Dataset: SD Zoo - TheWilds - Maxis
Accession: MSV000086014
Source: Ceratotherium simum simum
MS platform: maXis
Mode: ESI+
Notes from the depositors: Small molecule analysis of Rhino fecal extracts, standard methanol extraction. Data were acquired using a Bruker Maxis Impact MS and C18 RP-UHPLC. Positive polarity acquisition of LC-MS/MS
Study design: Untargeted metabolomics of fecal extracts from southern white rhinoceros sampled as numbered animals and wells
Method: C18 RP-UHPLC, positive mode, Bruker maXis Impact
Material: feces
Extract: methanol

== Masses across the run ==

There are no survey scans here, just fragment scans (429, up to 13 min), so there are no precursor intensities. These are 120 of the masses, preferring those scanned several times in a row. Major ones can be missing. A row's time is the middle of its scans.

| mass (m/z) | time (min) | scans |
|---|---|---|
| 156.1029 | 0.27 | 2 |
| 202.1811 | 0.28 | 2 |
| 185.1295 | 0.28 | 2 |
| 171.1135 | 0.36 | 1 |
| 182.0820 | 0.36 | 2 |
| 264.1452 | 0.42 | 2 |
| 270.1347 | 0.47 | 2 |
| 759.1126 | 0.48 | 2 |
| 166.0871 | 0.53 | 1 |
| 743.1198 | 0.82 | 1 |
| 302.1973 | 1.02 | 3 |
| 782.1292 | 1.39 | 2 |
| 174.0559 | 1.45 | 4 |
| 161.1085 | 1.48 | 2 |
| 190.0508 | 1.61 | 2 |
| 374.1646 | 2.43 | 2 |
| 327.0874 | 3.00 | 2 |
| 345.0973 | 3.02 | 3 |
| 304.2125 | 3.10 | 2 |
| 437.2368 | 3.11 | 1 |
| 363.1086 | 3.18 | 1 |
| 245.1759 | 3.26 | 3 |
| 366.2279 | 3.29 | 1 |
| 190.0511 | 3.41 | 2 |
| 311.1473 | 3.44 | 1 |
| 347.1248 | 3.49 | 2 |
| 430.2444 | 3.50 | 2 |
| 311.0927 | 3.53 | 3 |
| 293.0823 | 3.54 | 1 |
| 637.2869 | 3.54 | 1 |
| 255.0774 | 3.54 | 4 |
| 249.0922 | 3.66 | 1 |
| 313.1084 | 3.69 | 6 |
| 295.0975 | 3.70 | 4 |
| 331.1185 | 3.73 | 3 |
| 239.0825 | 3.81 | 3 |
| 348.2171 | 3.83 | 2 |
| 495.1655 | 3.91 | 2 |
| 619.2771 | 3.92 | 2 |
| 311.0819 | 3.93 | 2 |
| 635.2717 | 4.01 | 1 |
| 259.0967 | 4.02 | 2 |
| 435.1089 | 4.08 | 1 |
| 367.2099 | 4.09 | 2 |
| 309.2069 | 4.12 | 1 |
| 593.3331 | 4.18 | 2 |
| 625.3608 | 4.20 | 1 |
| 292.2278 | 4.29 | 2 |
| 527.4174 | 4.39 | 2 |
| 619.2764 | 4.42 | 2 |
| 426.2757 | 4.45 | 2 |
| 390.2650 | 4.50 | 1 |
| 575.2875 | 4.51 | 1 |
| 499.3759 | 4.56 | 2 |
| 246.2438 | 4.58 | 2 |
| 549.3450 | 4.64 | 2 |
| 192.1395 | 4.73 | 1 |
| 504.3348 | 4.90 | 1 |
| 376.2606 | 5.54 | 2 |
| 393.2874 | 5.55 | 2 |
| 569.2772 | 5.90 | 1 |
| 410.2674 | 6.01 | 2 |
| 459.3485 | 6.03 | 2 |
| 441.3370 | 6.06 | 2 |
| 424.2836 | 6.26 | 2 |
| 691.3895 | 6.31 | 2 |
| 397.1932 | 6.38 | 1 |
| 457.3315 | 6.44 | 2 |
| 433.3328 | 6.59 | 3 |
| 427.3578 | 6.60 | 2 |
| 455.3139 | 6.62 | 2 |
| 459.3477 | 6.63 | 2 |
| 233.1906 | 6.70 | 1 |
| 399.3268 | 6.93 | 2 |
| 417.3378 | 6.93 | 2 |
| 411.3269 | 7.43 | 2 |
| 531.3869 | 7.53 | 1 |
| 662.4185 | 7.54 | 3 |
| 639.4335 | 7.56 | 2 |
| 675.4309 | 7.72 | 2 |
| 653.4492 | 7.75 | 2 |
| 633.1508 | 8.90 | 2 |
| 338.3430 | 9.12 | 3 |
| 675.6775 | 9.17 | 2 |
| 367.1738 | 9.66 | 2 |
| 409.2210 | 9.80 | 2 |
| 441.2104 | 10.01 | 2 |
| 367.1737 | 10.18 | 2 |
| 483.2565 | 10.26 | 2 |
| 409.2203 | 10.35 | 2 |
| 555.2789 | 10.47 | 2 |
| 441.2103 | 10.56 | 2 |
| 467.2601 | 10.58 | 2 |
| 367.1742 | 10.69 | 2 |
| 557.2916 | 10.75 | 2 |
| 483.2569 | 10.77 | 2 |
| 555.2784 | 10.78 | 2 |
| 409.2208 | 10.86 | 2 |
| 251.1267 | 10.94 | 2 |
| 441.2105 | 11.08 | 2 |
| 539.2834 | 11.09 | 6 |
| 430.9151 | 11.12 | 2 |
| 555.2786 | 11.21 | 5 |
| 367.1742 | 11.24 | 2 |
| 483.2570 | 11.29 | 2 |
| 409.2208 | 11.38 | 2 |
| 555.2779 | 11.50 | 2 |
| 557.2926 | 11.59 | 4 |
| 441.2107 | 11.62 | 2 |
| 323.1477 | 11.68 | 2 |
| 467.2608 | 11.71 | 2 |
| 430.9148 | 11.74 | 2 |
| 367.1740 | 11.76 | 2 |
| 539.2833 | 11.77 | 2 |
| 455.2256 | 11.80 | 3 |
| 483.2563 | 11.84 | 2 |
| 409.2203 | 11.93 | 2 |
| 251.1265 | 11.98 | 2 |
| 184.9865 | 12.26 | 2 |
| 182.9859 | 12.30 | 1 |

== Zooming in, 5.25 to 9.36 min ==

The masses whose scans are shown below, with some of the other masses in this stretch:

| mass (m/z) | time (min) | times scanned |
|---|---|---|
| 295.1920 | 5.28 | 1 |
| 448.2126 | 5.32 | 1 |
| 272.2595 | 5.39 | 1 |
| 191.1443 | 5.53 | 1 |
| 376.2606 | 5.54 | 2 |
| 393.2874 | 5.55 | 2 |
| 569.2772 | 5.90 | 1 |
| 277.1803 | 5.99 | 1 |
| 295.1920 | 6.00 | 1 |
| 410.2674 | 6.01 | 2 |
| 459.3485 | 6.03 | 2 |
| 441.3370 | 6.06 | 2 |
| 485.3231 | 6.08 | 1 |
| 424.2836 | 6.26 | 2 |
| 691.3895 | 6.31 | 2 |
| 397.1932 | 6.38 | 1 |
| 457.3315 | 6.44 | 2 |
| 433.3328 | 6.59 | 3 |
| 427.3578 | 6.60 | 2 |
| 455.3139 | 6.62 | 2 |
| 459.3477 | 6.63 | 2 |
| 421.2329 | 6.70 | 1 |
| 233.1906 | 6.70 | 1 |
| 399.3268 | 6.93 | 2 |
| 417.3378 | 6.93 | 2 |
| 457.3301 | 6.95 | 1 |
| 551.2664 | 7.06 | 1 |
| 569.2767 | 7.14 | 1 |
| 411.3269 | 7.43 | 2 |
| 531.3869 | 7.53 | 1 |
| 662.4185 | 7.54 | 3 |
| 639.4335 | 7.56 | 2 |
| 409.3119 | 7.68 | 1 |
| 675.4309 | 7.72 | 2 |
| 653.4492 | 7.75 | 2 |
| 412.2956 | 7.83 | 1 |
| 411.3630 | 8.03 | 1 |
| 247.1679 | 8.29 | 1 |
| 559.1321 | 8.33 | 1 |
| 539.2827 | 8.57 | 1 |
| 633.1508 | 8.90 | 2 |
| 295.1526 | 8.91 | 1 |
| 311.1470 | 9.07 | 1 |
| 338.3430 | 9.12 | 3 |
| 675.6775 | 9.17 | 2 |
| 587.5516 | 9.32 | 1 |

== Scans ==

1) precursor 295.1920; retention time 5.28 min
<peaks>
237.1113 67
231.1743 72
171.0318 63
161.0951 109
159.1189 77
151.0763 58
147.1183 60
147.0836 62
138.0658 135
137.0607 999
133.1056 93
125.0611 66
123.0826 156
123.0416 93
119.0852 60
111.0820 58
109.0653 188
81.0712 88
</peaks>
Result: Ion C17H27O4+, likely [M+H]+ of C17H26O4; structure open. (p = 0.83).
Peak formulas, by exact mass: 81.0712: C6H9+; 109.0653: C7H9O+; 111.0820: C7H11O+; 119.0852: C9H11+; 123.0826: C8H11O+; 125.0611: C7H9O2+; 137.0607: C8H9O2+; 147.1183: C11H15+; 151.0763: C9H11O2+; 159.1189: C12H15+; 231.1743: C16H23O+ (loss of CH2O2 + H2O)

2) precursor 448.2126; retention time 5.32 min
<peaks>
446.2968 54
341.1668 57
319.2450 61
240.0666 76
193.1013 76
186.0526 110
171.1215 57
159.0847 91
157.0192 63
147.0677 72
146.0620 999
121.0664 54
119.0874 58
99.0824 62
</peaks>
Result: Formula candidates: C19H34N3O7S+ 0.19.

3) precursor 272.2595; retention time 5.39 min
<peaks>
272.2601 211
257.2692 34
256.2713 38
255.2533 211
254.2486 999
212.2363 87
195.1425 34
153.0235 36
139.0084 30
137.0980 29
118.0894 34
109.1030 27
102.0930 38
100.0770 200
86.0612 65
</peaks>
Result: Ion C16H34NO2+, likely [M+H]+ of C16H33NO2; structure open. (p = 0.80).
Ranked candidates for C16H33NO2 [M+H]+: CCCCCCCCCCCCN1CCOC(O)C1 (in silico), p=0.11; none of these, p=0.89
Peak formulas, by exact mass: 86.0612: C4H8NO+; 100.0770: C5H10NO+; 254.2486: C16H32NO+ (loss of H2O); 272.2601: C16H34NO2+ precursor

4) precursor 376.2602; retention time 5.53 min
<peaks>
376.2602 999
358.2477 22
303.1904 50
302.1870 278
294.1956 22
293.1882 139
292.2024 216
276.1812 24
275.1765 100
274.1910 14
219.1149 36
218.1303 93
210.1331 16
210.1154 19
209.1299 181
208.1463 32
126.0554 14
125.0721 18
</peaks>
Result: Likely CC(C)(C)C(=O)Nc1cc(NC(=O)C(C)(C)C)cc(NC(=O)C(C)(C)C)c1 (C21H33N3O3, [M+H]+). (p = 0.71).
Ranked candidates for C21H33N3O3 [M+H]+: CC(C)(C)C(=O)Nc1cc(NC(=O)C(C)(C)C)cc(NC(=O)C(C)(C)C)c1, p=0.71; none of these, p=0.29
Peak formulas, by exact mass: 125.0721: C6H9N2O+; 126.0554: C6H8NO2+; 208.1463: C11H18N3O+; 209.1299: C11H17N2O2+; 210.1154: C11H16NO3+; 218.1303: C12H16N3O+; 219.1149: C12H15N2O2+; 274.1910: C16H24N3O+; 275.1765: C16H23N2O2+ from *c1cc(NC(=O)C(C)(C)C)cc(NC(=O)C(C)(C)C)c1; 292.2024: C16H26N3O2+ from *Nc1cc(NC(=O)C(C)(C)C)cc(NC(=O)C(C)(C)C)c1; 293.1882: C16H25N2O3+ (loss of C5H9N); 302.1870: C17H24N3O2+ (loss of C4H10O); 358.2477: C21H32N3O2+ (loss of H2O); 376.2602: C21H34N3O3+ precursor

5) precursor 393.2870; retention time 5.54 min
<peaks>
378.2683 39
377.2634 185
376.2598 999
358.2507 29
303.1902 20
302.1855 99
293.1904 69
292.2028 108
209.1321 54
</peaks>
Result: Appears at about the same time as scan 4, and together they fit one molecule, C21H33N3O3, as [M+H]+ there and [M+NH4]+ here. Tentatively CC(C)(C)C(=O)Nc1cc(NC(=O)C(C)(C)C)cc(NC(=O)C(C)(C)C)c1 (C21H33N3O3, [M+NH4]+). (p = 0.67). Likely class: Benzene and substituted derivatives.
Ranked candidates for C21H33N3O3 [M+NH4]+: CC(C)(C)C(=O)Nc1cc(NC(=O)C(C)(C)C)cc(NC(=O)C(C)(C)C)c1, p=0.67; N-[3,5-bis(2-methylbutanoylamino)phenyl]-2-methylbutanamide, CCC(C)C(=O)Nc1cc(NC(=O)C(C)CC)cc(NC(=O)C(C)CC)c1, p=0.05; none of these, p=0.28
Peak formulas, by exact mass: 292.2028: C16H26N3O2+; 376.2598: C21H34N3O3+ (loss of NH3)

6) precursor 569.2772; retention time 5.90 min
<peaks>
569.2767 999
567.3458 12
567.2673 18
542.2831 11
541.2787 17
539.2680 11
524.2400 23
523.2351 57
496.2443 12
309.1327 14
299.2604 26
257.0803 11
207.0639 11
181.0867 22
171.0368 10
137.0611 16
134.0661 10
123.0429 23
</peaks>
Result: Neutral losses: CH2O to 539.2680, C2H6O to 523.2351.

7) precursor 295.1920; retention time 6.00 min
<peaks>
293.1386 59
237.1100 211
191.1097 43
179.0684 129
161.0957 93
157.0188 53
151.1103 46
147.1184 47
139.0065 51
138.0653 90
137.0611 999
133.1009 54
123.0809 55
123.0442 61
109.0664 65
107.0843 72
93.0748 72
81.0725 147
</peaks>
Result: Ion C17H27O4+, likely [M+H]+ of C17H26O4; structure open. A better scan would help confirm this. (p = 0.78).
Ranked candidates for C17H26O4 [M+H]+: 6-Gingerol, CCCCCC(O)CC(=O)CCc1ccc(O)c(OC)c1, p=0.10; none of these, p=0.90
Peak formulas, by exact mass: 109.0664: C7H9O+; 123.0809: C8H11O+; 133.1009: C10H13+; 137.0611: C8H9O2+; 147.1184: C11H15+; 161.0957: C11H13O+; 191.1097: C12H15O2+

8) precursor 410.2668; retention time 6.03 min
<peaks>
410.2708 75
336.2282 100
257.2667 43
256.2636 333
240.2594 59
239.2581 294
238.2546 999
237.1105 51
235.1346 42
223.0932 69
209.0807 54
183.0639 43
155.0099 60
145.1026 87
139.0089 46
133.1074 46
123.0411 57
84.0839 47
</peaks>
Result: Ion C19H41NO6P+, likely [M+H]+ of C19H40NO6P; structure open. (p = 0.78).
Peak formulas, by exact mass: 145.1026: C11H13+; 155.0099: C3H8O5P+; 238.2546: C16H32N+; 256.2636: C16H34NO+; 410.2708: C19H41NO6P+ precursor

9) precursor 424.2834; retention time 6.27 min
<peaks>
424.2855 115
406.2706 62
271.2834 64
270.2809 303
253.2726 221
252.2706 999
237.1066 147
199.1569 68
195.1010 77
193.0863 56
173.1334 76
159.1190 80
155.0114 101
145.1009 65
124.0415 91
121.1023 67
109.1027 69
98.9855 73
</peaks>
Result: A weak lead: LPE O-15:1, C20H42NO6P, [M+H]+. (p = 0.80).
Peak formulas, by exact mass: 98.9855: H4O4P+; 109.1027: C8H13+; 121.1023: C9H13+; 124.0415: C6H6NO2+; 145.1009: C11H13+; 155.0114: C3H8O5P+; 159.1190: C12H15+; 173.1334: C13H17+; 193.0863: C11H13O3+; 195.1010: C11H15O3+; 252.2706: C17H34N+; 270.2809: C17H36NO+; 406.2706: C20H41NO5P+ (loss of H2O); 424.2855: C20H43NO6P+ precursor

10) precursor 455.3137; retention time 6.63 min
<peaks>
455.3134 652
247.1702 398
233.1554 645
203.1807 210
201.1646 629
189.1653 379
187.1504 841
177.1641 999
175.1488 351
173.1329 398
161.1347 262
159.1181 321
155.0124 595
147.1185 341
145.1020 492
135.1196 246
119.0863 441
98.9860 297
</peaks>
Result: Best ion formula, uncertain: C27H44NaO4+. A better scan would help confirm this. (p = 0.58).
Ranked candidates for C27H44O4 [M+Na]+: Calcitetrol, C=C1C(=CC=C2CCCC3(C)C2CCC3C(C)CCC(O)C(C)(C)O)CC(O)CC1O, p=0.12; none of these, p=0.88
Peak formulas, by exact mass: 119.0863: C9H11+; 135.1196: C10H15+; 145.1020: C11H13+; 147.1185: C11H15+; 159.1181: C12H15+; 161.1347: C12H17+; 187.1504: C14H19+; 189.1653: C14H21+; 455.3134: C27H44NaO4+ precursor

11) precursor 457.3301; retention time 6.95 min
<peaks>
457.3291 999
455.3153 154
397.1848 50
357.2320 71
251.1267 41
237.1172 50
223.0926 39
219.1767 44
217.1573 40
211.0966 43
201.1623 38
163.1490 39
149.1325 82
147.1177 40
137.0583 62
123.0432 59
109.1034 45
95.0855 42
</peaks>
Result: Best ion formula, uncertain: C27H46NaO4+. A better scan would help confirm this. (p = 0.76).
Peak formulas, by exact mass: 109.1034: C8H13+; 137.0583: C6H10NaO2+; 147.1177: C11H15+; 163.1490: C12H19+; 217.1573: C13H22NaO+; 219.1767: C15H23O+; 251.1267: C12H20NaO4+; 457.3291: C27H46NaO4+ precursor

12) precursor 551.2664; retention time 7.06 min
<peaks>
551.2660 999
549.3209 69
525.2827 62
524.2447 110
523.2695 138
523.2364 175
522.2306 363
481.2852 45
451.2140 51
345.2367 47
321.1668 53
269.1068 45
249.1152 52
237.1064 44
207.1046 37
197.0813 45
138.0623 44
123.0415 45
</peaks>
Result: Best ion formula, uncertain: C33H35N4O4+. A better scan would help confirm this. (p = 0.73).
Ranked candidates for C33H34N4O4 [M+H]+: CCCC1=C(C)c2cc3nc(cc4[nH]c(cc5[nH]c6c(c1n2)C(=O)OC(=O)c6c5C)C(CC)C4C)C(C(C)=O)=C3C, p=0.12; CCC1=C(C)C2=NC1=CC1=NC3=C(C(=O)OC(=O)C3=C1C)C1=NC(=CC3=NC(=C2)C(CC)=C3C)C(C)C1CCCO (in silico), p=0.03; none of these, p=0.85
Peak formulas, by exact mass: 197.0813: C10H13O4+; 207.1046: C12H15O3+; 321.1668: C25H21+; 345.2367: C24H29N2+; 451.2140: C28H27N4O2+; 523.2695: C32H35N4O3+ (loss of CO); 551.2660: C33H35N4O4+ precursor

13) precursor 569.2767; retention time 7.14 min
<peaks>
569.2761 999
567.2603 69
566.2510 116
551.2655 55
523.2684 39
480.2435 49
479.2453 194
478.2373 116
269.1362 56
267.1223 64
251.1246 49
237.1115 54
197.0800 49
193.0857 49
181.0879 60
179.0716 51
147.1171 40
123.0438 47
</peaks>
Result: Best ion formula, uncertain: C33H37N4O5+. A better scan would help confirm this. (p = 0.67).
Peak formulas, by exact mass: 147.1171: C11H15+; 179.0716: C10H11O3+; 181.0879: C10H13O3+; 267.1223: C14H19O5+; 269.1362: C21H17+; 479.2453: C30H31N4O2+ (loss of C3H6O3); 551.2655: C33H35N4O4+ (loss of H2O); 569.2761: C33H37N4O5+ precursor

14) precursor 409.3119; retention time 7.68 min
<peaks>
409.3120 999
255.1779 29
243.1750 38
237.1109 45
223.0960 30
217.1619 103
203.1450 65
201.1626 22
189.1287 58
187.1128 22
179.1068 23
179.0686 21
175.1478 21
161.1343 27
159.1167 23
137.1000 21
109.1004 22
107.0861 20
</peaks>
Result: Best ion formula, uncertain: C28H41O2+. A better scan would help confirm this. (p = 0.79).
Ranked candidates for C28H40O2 [M+H]+: CC1CC(=O)CC2(C)C1CCC1(C)C2CC=C2C3=C(CCC(C)(C)C3=O)CCC21C, p=0.16; ganodesterone, CC(C)C(C)C=CC(C)C1CCC2C3=CC(=O)C4=CC(=O)CCC4(C)C3CCC21C, p=0.05; CC1(C)CC(=O)C2=C(C1)C1=CCC3C(C)(CCC4C(C)(C)C(=O)CCC43C)C1CC2, p=0.05; none of these, p=0.74
Peak formulas, by exact mass: 107.0861: C8H11+; 109.1004: C8H13+; 159.1167: C12H15+; 161.1343: C12H17+; 175.1478: C13H19+; 179.1068: C11H15O2+; 187.1128: C13H15O+; 189.1287: C13H17O+; 203.1450: C14H19O+; 217.1619: C15H21O+; 243.1750: C17H23O+; 255.1779: C18H23O+; 409.3120: C28H41O2+ precursor

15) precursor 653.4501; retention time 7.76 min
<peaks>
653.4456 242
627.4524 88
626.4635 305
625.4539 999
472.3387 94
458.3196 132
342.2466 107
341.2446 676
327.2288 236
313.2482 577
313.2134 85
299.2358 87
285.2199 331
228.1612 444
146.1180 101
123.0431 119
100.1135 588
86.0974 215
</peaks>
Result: Tentatively Sporidesmolide II, CCC(C)C1N=C(O)C(C(C)C)OC(=O)C(CC(C)C)N(C)C(=O)C(C(C)C)N=C(O)C(C(C)C)OC(=O)C(CC(C)C)N=C1O or a related isomer (C34H60N4O8, [M+H]+). (p = 0.51). Likely class: Peptidomimetics.
Ranked candidates for C34H60N4O8 [M+H]+: Sporidesmolide II, CCC(C)C1N=C(O)C(C(C)C)OC(=O)C(CC(C)C)N(C)C(=O)C(C(C)C)N=C(O)C(C(C)C)OC(=O)C(CC(C)C)N=C1O, p=0.41; CC(C)CC1NC(=O)C(C(C)C)NC(=O)C(C(C)C)OC(=O)C(CC(C)C)N(C)C(=O)C(C(C)C)NC(=O)C(CC(C)C)OC1=O, p=0.10; none of these, p=0.49
Peak formulas, by exact mass: 86.0974: C5H12N+; 100.1135: C6H14N+; 146.1180: C7H16NO2+; 228.1612: C12H22NO3+; 285.2199: C15H29N2O3+; 313.2482: C17H33N2O3+; 472.3387: C24H46N3O6+; 625.4539: C33H61N4O7+ (loss of CO); 653.4456: C34H61N4O8+ precursor

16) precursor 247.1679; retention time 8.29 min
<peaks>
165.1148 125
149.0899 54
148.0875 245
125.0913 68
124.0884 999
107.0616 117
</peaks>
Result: Best ion formula, uncertain: C12H19N6+. (p = 0.74).
Peak formulas, by exact mass: 107.0616: C6H7N2+; 124.0884: C6H10N3+; 148.0875: C8H10N3+ (loss of C4H9N3); 165.1148: C8H13N4+ (loss of C4H6N2)

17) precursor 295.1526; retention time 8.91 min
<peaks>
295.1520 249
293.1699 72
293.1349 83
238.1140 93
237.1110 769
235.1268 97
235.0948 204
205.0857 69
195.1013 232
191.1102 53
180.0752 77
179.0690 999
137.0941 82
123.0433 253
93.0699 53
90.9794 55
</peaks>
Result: Best ion formula, uncertain: C14H24NaO5+. (p = 0.80).
Ranked candidates for C14H24O5 [M+Na]+: 1,2-bis[(4S)-2,2-dimethyl-1,3-dioxolan-4-yl]but-3-en-2-ol, C=CC(O)(CC1COC(C)(C)O1)C1COC(C)(C)O1, p=0.16; none of these, p=0.84
Peak formulas, by exact mass: 90.9794: C3NaO2+; 137.0941: C7H14NaO+; 179.0690: C8H12NaO3+; 191.1102: C12H15O2+; 235.0948: C11H16NaO4+ (loss of C3H8O); 295.1520: C14H24NaO5+ precursor

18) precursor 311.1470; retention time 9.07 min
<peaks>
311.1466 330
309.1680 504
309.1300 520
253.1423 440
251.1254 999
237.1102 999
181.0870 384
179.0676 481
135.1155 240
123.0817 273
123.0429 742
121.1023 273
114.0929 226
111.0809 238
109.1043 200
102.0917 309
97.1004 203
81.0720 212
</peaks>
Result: Best ion formula, uncertain: C14H24NaO6+. A better scan would help confirm this. (p = 0.68).
Peak formulas, by exact mass: 81.0720: C6H9+; 97.1004: C7H13+; 111.0809: C7H11O+; 121.1023: C9H13+; 123.0817: C8H11O+; 179.0676: C8H12NaO3+; 181.0870: C10H13O3+; 251.1254: C12H20NaO4+ (loss of C2H4O2); 253.1423: C12H22NaO4+ (loss of C2H2O2); 311.1466: C14H24NaO6+ precursor

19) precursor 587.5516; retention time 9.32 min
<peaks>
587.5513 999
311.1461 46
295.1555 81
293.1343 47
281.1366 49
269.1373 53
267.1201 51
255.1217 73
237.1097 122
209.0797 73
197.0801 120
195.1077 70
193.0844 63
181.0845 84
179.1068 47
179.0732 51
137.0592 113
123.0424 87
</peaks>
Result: Best ion formula, uncertain: C36H72N2NaO2+. This ion alone may not settle the call.

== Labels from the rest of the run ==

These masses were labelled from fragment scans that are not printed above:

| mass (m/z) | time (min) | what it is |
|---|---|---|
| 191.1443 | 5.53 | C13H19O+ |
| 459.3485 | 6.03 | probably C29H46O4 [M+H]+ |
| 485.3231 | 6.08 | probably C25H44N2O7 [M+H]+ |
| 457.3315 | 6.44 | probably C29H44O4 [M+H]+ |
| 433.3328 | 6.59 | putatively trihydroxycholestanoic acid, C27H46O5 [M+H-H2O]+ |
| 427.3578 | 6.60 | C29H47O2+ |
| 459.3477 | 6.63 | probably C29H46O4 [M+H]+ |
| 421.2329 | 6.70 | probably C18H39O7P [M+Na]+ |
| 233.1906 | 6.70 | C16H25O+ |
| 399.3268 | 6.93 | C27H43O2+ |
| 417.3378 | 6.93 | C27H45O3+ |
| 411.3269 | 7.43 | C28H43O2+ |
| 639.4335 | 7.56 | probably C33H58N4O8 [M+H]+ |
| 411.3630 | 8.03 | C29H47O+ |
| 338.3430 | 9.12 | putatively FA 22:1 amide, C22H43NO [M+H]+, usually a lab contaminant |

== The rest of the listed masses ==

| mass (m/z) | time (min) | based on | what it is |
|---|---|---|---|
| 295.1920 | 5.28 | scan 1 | probably C17H26O4 [M+H]+ |
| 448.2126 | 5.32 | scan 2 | no label |
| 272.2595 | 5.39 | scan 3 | probably C16H33NO2 [M+H]+ |
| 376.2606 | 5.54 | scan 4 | likely CC(C)(C)C(=O)Nc1cc(NC(=O)C(C)(C)C)cc(NC(=O)C(C)(C)C)c1, C21H33N3O3 [M+H]+, usually a lab contaminant |
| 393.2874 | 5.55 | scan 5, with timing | probably [M+NH4]+ of the molecule that gives 376.2606 (C21H33N3O3), usually a lab contaminant |
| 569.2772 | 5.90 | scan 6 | no label |
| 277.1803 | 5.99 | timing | probably [M+H-H2O]+ of the molecule that gives 295.1920 (C17H26O4) |
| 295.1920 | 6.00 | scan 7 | probably C17H26O4 [M+H]+ |
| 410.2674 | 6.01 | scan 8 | probably C19H40NO6P [M+H]+ |
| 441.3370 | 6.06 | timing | probably [M+H-H2O]+ of the molecule that gives 459.3485 (C29H46O4) |
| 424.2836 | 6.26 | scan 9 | tentatively LPE O-15:1, C20H42NO6P [M+H]+ |
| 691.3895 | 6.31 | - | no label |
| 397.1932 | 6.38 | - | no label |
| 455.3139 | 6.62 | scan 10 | tentatively C27H44NaO4+ |
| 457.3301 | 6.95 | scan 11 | tentatively C27H46NaO4+ |
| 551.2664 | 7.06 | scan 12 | tentatively C33H35N4O4+ |
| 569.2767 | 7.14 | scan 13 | tentatively C33H37N4O5+ |
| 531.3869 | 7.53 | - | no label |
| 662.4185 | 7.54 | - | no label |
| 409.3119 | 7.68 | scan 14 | tentatively C28H41O2+ |
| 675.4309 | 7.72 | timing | probably [M+Na]+ of the molecule that gives 653.4492 (tentatively Sporidesmolide II or an isomer) |
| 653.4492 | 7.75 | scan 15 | tentatively Sporidesmolide II or an isomer, C34H60N4O8 [M+H]+ |
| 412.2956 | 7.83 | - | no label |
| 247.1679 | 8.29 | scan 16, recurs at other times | tentatively C12H19N6+ (perhaps background, or a peak's tail) |
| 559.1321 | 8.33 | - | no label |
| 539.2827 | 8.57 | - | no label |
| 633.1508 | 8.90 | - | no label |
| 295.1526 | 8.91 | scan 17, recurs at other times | tentatively C14H24NaO5+ (perhaps background, or a peak's tail) |
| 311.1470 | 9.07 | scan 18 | tentatively C14H24NaO6+ |
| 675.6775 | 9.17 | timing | probably [2M+H]+ of the molecule that gives 338.3430 (putatively FA 22:1 amide), usually a lab contaminant |
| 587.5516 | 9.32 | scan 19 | tentatively C36H72N2NaO2+ |

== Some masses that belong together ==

- At 5.54 min, 2 masses probably come from one molecule, likely CC(C)(C)C(=O)Nc1cc(NC(=O)C(C)(C)C)cc(NC(=O)C(C)(C)C)c1 (C21H33N3O3), usually a lab contaminant: 376.2606 [M+H]+ and 393.2874 [M+NH4]+.
- At 6.00 min, 2 masses probably come from one molecule, C17H26O4: 295.1920 [M+H]+ and 277.1803 [M+H-H2O]+.
- At 6.03 min, 2 masses probably come from one molecule, C29H46O4: 459.3485 [M+H]+ and 441.3370 [M+H-H2O]+.
- At 7.75 min, 2 masses probably come from one molecule, tentatively Sporidesmolide II or an isomer (C34H60N4O8): 653.4492 [M+H]+ and 675.4309 [M+Na]+.
- At 9.12 min, 2 masses probably come from one molecule, putatively FA 22:1 amide (C22H43NO), usually a lab contaminant: 338.3430 [M+H]+ and 675.6775 [2M+H]+.